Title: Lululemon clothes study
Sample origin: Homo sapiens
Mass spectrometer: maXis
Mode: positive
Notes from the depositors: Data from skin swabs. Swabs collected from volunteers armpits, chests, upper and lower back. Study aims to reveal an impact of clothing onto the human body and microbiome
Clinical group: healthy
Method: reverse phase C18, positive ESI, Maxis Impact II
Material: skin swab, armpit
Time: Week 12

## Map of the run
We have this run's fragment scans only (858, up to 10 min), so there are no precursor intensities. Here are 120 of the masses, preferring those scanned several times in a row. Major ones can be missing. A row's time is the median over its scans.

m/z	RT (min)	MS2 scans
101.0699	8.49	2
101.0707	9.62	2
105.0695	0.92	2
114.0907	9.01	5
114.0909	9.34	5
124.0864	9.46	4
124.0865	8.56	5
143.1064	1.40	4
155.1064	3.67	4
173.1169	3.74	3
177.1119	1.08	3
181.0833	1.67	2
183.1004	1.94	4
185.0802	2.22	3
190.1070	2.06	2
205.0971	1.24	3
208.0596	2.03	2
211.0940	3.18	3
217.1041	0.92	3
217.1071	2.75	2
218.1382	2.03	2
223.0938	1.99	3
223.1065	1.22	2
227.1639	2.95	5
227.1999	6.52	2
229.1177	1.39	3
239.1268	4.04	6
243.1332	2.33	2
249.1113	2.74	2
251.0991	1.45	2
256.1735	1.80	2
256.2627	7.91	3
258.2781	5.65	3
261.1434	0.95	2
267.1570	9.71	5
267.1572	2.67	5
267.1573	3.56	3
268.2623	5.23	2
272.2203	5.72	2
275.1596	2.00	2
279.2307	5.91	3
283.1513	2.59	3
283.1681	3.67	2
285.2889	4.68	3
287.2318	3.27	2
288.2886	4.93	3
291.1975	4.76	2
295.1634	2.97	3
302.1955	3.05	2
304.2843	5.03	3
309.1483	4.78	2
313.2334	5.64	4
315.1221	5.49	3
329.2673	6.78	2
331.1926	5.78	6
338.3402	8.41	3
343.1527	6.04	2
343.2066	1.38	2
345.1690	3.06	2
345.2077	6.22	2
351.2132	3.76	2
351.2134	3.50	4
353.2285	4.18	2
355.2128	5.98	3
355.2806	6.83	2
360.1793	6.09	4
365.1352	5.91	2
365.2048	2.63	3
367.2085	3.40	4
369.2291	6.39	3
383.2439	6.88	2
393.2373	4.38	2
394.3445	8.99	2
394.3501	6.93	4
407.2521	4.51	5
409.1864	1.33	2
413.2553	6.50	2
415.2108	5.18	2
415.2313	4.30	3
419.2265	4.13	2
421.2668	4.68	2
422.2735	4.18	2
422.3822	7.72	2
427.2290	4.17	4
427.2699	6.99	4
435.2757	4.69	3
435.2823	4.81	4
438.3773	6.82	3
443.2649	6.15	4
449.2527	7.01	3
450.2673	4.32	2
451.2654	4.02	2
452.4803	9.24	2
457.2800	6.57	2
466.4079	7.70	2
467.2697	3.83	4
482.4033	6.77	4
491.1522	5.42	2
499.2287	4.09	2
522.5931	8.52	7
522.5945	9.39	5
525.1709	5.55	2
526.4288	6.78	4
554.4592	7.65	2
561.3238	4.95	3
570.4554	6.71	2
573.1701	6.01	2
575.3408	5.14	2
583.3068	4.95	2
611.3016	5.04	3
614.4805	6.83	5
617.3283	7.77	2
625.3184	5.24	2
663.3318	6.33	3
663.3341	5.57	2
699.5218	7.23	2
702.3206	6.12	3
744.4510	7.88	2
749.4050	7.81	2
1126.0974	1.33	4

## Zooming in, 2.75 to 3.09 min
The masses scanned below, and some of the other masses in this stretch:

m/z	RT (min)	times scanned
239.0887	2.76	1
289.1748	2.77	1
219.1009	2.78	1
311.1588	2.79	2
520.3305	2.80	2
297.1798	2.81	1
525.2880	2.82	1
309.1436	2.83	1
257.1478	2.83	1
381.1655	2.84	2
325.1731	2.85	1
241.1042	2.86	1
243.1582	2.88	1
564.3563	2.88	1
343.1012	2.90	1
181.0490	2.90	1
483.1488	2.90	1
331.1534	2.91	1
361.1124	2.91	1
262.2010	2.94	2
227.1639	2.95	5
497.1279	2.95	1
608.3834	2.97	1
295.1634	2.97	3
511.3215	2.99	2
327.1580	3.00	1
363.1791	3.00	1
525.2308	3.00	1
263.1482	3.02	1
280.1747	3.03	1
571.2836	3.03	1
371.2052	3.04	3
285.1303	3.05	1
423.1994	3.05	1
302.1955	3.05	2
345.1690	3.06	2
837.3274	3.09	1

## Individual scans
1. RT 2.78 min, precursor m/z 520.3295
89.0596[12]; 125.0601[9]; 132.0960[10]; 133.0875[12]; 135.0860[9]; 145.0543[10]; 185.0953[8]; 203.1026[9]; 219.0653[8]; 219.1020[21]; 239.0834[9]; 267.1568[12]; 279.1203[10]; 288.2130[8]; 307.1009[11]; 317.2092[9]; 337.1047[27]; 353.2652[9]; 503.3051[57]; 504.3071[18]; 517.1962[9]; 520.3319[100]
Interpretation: Tentative composition C22H50NO12+. A better scan would help confirm this.

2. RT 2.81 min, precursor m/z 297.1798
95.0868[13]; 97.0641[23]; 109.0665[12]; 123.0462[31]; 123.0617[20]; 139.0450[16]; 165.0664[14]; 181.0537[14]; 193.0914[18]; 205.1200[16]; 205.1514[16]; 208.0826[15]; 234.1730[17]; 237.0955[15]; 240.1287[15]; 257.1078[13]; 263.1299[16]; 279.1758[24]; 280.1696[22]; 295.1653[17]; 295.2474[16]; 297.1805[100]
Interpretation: Small ions: 109.0665 C7H9O+, 95.0868 C7H11+.

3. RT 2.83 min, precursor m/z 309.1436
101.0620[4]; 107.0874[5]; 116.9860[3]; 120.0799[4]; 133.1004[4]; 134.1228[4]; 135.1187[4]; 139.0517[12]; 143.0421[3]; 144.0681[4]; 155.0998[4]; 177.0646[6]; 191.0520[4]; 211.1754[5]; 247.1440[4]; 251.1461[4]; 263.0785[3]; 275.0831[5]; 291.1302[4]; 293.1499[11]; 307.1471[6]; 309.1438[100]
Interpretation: Small ions: 135.1187 C10H15+, 107.0874 C8H11+.

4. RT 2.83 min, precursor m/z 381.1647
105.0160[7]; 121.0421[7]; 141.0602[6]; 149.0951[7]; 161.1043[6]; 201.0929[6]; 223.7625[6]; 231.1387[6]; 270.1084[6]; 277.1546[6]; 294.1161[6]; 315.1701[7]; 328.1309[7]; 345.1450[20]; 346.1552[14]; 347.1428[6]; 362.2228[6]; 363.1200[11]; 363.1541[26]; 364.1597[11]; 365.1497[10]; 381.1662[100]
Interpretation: Precursor loses H2O to 363.1541, 2 H2O to 345.1450.

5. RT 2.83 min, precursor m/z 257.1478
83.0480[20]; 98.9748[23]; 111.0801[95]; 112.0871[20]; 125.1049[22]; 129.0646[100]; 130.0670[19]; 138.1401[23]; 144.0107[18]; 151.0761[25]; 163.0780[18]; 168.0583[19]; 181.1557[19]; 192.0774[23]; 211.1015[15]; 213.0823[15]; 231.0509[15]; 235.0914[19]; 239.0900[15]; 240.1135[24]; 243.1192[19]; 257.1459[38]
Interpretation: Ion C12H21N2O4+, likely [M+H]+ of C12H20N2O4; structure open. A better scan would help confirm this.
Peak formulas, by exact mass:
  83.0480 C5H7O+
  111.0801 C7H11O+
  129.0646 C5H9N2O2+
  151.0761 C9H11O2+

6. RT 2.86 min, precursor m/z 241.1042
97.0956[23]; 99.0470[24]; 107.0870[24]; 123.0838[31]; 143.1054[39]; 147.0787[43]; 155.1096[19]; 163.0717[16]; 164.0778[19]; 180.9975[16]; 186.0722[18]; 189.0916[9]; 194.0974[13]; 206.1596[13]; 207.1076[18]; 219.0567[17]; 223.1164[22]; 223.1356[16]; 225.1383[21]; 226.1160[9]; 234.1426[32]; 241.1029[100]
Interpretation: Tentative composition C10H18NaO5+. Another ion of the same compound would help confirm this. Some main peaks are unassigned, so the spectrum may be mixed.

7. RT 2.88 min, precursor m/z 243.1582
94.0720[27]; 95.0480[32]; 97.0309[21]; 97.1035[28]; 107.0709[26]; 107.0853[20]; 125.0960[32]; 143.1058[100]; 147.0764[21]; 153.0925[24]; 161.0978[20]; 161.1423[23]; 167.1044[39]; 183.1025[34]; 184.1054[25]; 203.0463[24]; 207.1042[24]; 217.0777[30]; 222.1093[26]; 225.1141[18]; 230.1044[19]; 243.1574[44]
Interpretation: Tentative composition C13H23O4+. A better scan would help confirm this.

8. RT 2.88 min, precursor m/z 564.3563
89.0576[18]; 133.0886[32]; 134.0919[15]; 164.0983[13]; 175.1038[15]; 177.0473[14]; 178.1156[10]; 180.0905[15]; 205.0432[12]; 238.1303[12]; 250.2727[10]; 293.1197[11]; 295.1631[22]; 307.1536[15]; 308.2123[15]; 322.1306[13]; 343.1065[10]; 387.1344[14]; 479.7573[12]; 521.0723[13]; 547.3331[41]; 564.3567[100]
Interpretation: Tentative composition C24H54NO13+. A better scan would help confirm this.

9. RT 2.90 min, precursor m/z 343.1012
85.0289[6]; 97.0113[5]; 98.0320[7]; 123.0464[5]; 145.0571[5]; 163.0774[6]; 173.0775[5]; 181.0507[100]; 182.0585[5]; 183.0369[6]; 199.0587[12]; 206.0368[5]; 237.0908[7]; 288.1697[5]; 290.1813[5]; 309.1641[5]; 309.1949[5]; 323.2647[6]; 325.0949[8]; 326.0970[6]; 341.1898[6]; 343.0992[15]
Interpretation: Tentative composition C15H19O9+. A better scan would help confirm this.
Peak formulas, by exact mass:
  85.0289 C4H5O2+
  181.0507 C9H9O4+
  199.0587 C9H11O5+
  325.0949 C15H17O8+ (H2O lost)
  343.0992 C15H19O9+ (precursor)

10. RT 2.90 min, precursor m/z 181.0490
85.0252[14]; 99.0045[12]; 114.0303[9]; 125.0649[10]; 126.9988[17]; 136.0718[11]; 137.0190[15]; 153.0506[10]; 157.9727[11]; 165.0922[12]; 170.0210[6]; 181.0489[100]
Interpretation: Tentative composition C9H9O4+. A better scan would help confirm this.

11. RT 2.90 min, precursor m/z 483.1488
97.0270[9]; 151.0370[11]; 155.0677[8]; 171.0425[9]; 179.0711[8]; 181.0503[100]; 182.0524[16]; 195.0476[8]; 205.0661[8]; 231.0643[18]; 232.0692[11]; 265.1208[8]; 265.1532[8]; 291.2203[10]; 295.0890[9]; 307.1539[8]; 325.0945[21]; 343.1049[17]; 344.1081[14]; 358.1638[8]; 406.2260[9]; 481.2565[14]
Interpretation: Tentatively 4-Hydroxy-2-methoxyphenol 1-O-(6-O-syringoyl)glucoside, COc1cc(O)ccc1OC1OC(COC(=O)c2cc(OC)c(O)c(OC)c2)C(O)C(O)C1O or a related isomer (C22H26O12, [M+H]+). Likely class: Tannins. A better scan would help confirm this.
Peak formulas, by exact mass:
  97.0270 C5H5O2+
  171.0425 C11H7O2+
  179.0711 C10H11O3+
  181.0503 C9H9O4+
  205.0661 C15H9O+
  231.0643 C13H11O4+
  265.1208 C18H17O2+
  307.1539 C17H23O5+
  325.0945 C15H17O8+
  343.1049 C15H19O9+
Chance of each structure for C22H26O12 [M+H]+:
  4-Hydroxy-2-methoxyphenol 1-O-(6-O-syringoyl)glucoside, COc1cc(O)ccc1OC1OC(COC(=O)c2cc(OC)c(O)c(OC)c2)C(O)C(O)C1O (19%)
  COc1cc(OC2OC(COC(=O)c3cc(OC)c(O)c(OC)c3)C(O)C(O)C2O)ccc1O (16%)
  not listed (65%)

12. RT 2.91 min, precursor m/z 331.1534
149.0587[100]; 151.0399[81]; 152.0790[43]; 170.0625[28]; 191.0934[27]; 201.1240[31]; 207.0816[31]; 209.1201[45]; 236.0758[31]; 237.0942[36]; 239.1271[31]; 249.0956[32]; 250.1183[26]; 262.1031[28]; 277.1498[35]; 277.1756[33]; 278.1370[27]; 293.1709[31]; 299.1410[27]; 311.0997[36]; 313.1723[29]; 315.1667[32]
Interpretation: Tentative composition C19H23O5+. A better scan would help confirm this. Some main peaks are unassigned, so the spectrum may be mixed.

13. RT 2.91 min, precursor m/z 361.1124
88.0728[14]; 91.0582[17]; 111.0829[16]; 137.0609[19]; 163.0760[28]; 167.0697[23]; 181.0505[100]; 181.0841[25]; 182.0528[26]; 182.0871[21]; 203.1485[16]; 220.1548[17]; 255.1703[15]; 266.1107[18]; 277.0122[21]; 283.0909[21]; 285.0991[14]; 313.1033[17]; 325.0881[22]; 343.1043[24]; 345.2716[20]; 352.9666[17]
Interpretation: Tentative composition C15H21O10+. A better scan would help confirm this. Some main peaks are unassigned, so the spectrum may be mixed.

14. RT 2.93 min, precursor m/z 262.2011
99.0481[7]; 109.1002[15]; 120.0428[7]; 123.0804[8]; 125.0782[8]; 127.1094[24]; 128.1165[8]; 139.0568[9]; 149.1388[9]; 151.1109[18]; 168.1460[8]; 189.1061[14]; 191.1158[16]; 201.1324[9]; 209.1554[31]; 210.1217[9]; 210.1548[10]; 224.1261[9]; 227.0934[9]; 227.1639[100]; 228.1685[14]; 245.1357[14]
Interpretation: Tentative composition C13H28NO4+.
Peak formulas, by exact mass:
  109.1002 C8H13+
  123.0804 C8H11O+
  151.1109 C10H15O+
  209.1554 C13H21O2+ (2 H2O + NH3 lost)
  227.1639 C13H23O3+ (H2O + NH3 lost)

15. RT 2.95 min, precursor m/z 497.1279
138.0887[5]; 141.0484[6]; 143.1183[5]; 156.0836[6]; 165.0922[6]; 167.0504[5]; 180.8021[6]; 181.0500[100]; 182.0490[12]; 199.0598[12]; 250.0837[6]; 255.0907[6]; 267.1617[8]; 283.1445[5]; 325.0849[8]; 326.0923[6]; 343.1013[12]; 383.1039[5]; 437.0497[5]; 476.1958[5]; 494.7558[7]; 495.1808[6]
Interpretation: Tentative composition C22H25O13+.
Peak formulas, by exact mass:
  165.0922 C10H13O2+
  167.0504 C12H7O+
  181.0500 C9H9O4+
  199.0598 C9H11O5+
  343.1013 C15H19O9+
Chance of each structure for C22H24O13 [M+H]+:
  COc1cc(C(=O)OCC2OC(Oc3ccc(O)c(C(=O)O)c3)C(O)C(O)C2O)cc(OC)c1O (9%)
  COc1cc(C(=O)OCC2OC(OC(=O)c3ccc(O)c(O)c3)C(O)C(O)C2O)cc(OC)c1O (in silico) (4%)
  COc1cc(C(=O)OCC2OC(Oc3cc(C(=O)O)ccc3O)C(O)C(O)C2O)cc(OC)c1O (3%)
  not listed (84%)

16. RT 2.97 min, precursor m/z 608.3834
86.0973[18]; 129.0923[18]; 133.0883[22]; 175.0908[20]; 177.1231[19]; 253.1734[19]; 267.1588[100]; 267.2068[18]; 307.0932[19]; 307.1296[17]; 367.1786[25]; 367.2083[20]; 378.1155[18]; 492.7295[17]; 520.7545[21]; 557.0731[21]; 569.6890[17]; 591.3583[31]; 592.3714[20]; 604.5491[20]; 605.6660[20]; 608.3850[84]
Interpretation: Tentative composition C26H58NO14+. This spectrum alone may not be enough to confirm it.

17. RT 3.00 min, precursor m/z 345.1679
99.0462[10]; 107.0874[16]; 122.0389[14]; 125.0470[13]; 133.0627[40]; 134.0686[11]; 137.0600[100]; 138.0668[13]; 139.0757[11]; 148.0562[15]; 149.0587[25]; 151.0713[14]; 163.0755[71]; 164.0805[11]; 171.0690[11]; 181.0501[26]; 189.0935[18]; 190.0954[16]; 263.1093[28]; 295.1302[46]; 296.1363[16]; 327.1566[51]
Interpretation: [M+H-H2O]+ of C20H26O6; best candidate, uncertain: Secoisolariciresinol, COc1cc(CC(CO)C(CO)Cc2ccc(O)c(OC)c2)ccc1O. Likely class: Dibenzylbutane lignans.
Peak formulas, by exact mass:
  107.0874 C8H11+
  137.0600 C8H9O2+
  139.0757 C8H11O2+
  149.0587 C9H9O2+
  163.0755 C10H11O2+
  181.0501 C9H9O4+
  263.1093 C18H15O2+
  295.1302 C19H19O3+
  327.1566 C20H23O4+ (H2O lost)
Chance of each structure:
  Secoisolariciresinol, COc1cc(CC(CO)C(CO)Cc2ccc(O)c(OC)c2)ccc1O as [M+H-H2O]+ (55%)
  3,4-Divanillyltetrahydrofuran, COc1cc(CC2COCC2Cc2ccc(O)c(OC)c2)ccc1O as [M+H]+ (20%)
  not listed (25%)

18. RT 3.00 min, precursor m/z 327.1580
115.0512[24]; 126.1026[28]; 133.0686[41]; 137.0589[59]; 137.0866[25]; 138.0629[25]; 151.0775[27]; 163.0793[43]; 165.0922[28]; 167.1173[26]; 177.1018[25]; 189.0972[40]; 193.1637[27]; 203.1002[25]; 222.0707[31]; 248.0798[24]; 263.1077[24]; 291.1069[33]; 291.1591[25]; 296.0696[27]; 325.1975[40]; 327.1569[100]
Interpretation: Tentative composition C20H23O4+. A better scan would help confirm this. Some main peaks are unassigned, so the spectrum may be mixed.

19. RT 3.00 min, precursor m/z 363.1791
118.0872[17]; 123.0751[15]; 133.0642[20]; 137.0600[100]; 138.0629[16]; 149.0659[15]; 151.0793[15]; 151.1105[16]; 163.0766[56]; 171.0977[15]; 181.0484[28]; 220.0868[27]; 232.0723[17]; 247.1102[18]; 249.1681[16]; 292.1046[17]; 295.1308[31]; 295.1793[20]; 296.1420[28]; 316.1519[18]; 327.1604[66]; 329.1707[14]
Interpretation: Ion C20H27O6+, likely [M+H]+ of C20H26O6; structure open.
Peak formulas, by exact mass:
  133.0642 C9H9O+
  137.0600 C8H9O2+
  151.1105 C10H15O+
  163.0766 C10H11O2+
  181.0484 C9H9O4+
  247.1102 C18H15O+
  295.1308 C19H19O3+
  327.1604 C20H23O4+ (2 H2O lost)
Chance of each structure for C20H26O6 [M+H]+:
  Secoisolariciresinol, COc1cc(CC(CO)C(CO)Cc2ccc(O)c(OC)c2)ccc1O (25%)
  COc1cc(CC(CO)C(CO)Cc2ccc(O)c(CO)c2)ccc1O (13%)
  Tetrahydrodehydrodiconiferyl alcohol, COc1cc(CC(CO)c2cc(CCCO)cc(OC)c2O)ccc1O (13%)
  not listed (49%)

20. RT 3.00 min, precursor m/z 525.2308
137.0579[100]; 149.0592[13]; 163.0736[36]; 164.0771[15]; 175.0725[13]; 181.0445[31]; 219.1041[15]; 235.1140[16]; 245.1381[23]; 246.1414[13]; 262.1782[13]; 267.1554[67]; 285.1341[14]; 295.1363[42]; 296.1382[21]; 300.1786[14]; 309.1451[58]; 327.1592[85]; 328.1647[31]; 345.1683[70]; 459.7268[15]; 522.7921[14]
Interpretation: Tentative composition C26H37O11+.
Peak formulas, by exact mass:
  137.0579 C8H9O2+
  149.0592 C9H9O2+
  163.0736 C10H11O2+
  219.1041 C13H15O3+
  235.1140 C17H15O+
  245.1381 C12H21O5+
  285.1341 C14H21O6+
  295.1363 C12H23O8+
  327.1592 C20H23O4+
  345.1683 C20H25O5+
Chance of each structure for C26H36O11 [M+H]+:
  Secoisolariciresinol monoglucoside, COc1cc(CC(CO)C(COC2OC(CO)C(O)C(O)C2O)Cc2ccc(O)c(OC)c2)ccc1O (38%)
  COc1cc(CC(CO)C(CO)Cc2ccc(OC3OC(CO)C(O)C(O)C3O)c(OC)c2)ccc1O (8%)
  not listed (54%)

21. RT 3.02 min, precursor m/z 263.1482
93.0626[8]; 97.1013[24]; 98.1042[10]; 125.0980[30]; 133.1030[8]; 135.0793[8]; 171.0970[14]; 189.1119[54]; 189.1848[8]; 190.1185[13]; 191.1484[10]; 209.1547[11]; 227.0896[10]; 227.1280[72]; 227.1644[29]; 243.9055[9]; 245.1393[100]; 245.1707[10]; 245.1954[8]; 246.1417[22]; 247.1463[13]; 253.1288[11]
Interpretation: Tentative composition C12H23O6+. A better scan would help confirm this.
Peak formulas, by exact mass:
  97.1013 C7H13+
  125.0980 C8H13O+
  133.1030 C10H13+
  135.0793 C9H11O+
  189.1119 C9H17O4+ (C3H6O2 lost)
  227.1280 C12H19O4+ (2 H2O lost)
  245.1393 C12H21O5+ (H2O lost)

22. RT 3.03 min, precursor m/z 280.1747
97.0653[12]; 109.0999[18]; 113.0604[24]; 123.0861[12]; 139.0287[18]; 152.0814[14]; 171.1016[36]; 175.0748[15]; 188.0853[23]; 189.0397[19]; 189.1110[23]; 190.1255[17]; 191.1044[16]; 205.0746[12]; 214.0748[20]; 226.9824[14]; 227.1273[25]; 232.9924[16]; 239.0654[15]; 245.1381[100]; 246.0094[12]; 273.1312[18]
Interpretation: Tentative composition C12H26NO6+.

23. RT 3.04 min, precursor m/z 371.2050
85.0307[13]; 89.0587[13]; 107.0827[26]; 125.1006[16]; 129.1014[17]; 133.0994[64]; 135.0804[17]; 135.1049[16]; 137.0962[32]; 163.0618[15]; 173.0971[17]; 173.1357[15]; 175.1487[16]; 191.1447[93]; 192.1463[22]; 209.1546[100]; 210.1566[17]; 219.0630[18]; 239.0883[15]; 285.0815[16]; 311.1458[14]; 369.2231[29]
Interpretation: Precursor loses C6H10O5 to 209.1546, C6H12O6 to 191.1447. Small ions: 89.0587 C4H9O2+.

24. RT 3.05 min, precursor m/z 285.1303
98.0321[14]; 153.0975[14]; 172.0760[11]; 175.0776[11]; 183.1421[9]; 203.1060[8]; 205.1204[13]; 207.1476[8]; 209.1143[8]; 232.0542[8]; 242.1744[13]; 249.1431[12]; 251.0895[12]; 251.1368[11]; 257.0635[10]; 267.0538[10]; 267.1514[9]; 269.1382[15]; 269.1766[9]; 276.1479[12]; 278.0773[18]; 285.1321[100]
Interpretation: The ion is C12H22NaO6+. Another ion of the same compound would help confirm this.

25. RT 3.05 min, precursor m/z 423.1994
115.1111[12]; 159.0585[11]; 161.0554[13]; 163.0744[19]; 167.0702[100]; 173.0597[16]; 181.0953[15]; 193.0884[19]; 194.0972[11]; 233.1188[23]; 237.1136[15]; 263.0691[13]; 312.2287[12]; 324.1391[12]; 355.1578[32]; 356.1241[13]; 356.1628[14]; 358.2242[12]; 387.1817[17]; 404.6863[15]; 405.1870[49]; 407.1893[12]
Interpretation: Ion C22H31O8+, likely [M+H]+ of C22H30O8; structure open. A better scan would help confirm this.
Peak formulas, by exact mass:
  115.1111 C7H15O+
  163.0744 C10H11O2+
  167.0702 C9H11O3+
  173.0597 C11H9O2+
  233.1188 C14H17O3+
  237.1136 C13H17O4+
  355.1578 C21H23O5+
  387.1817 C22H27O6+ (2 H2O lost)
  405.1870 C22H29O7+ (H2O lost)
Chance of each structure for C22H30O8 [M+H]+:
  5,5'-Dimethoxysecoisolariciresinol, COc1cc(CC(CO)C(CO)Cc2cc(OC)c(O)c(OC)c2)cc(OC)c1O (27%)
  not listed (73%)

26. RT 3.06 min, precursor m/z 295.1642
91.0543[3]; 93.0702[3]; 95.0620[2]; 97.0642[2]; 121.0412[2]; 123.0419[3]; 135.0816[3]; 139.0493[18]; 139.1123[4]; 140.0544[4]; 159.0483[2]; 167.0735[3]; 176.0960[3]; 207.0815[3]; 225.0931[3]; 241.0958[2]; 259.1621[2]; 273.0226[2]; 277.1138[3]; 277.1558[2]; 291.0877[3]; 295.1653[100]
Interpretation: Ion C15H23N2O4+, likely [M+H]+ of C15H22N2O4; structure open. A better scan would help confirm this.
Peak formulas, by exact mass:
  91.0543 C7H7+
  93.0702 C7H9+
  95.0620 C5H7N2+
  97.0642 C6H9O+
  121.0412 C6H5N2O+
  123.0419 C2H7N2O4+
  135.0816 C9H11O+
  139.0493 C6H7N2O2+
  139.1123 C9H15O+
  277.1558 C15H21N2O3+ (H2O lost)
  295.1653 C15H23N2O4+ (precursor)

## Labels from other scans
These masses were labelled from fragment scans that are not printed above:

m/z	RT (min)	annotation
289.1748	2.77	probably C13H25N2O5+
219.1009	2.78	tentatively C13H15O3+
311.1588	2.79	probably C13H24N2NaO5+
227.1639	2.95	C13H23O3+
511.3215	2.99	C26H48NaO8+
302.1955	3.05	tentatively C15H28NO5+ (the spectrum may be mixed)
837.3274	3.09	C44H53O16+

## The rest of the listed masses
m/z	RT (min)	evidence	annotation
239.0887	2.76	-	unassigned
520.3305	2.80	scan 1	tentatively C22H50NO12+
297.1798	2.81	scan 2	unassigned
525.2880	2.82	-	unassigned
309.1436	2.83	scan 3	unassigned
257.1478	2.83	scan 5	probably C12H20N2O4 [M+H]+
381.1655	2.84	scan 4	unassigned
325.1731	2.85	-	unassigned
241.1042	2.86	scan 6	tentatively C10H18NaO5+ (the spectrum may be mixed)
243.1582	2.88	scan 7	tentatively C13H23O4+
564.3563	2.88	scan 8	tentatively C24H54NO13+
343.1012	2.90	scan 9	tentatively C15H19O9+
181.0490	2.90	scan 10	tentatively C9H9O4+
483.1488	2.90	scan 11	tentatively 4-Hydroxy-2-methoxyphenol 1-O-(6-O-syringoyl)glucoside or an isomer, C22H26O12 [M+H]+
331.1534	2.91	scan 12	tentatively C19H23O5+ (the spectrum may be mixed)
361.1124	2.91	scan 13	tentatively C15H21O10+ (the spectrum may be mixed)
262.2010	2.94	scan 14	tentatively C13H28NO4+
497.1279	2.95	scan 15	tentatively C22H25O13+
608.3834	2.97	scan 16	tentatively C26H58NO14+
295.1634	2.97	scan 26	probably C15H22N2O4 [M+H]+
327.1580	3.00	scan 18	tentatively C20H23O4+ (the spectrum may be mixed)
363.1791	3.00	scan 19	probably C20H26O6 [M+H]+
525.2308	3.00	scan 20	tentatively C26H37O11+
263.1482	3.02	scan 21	tentatively C12H23O6+
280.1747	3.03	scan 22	tentatively C12H26NO6+
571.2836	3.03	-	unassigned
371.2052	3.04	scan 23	unassigned
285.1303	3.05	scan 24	probably C12H22NaO6+
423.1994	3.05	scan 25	probably C22H30O8 [M+H]+
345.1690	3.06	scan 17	tentatively Secoisolariciresinol, C20H26O6 [M+H-H2O]+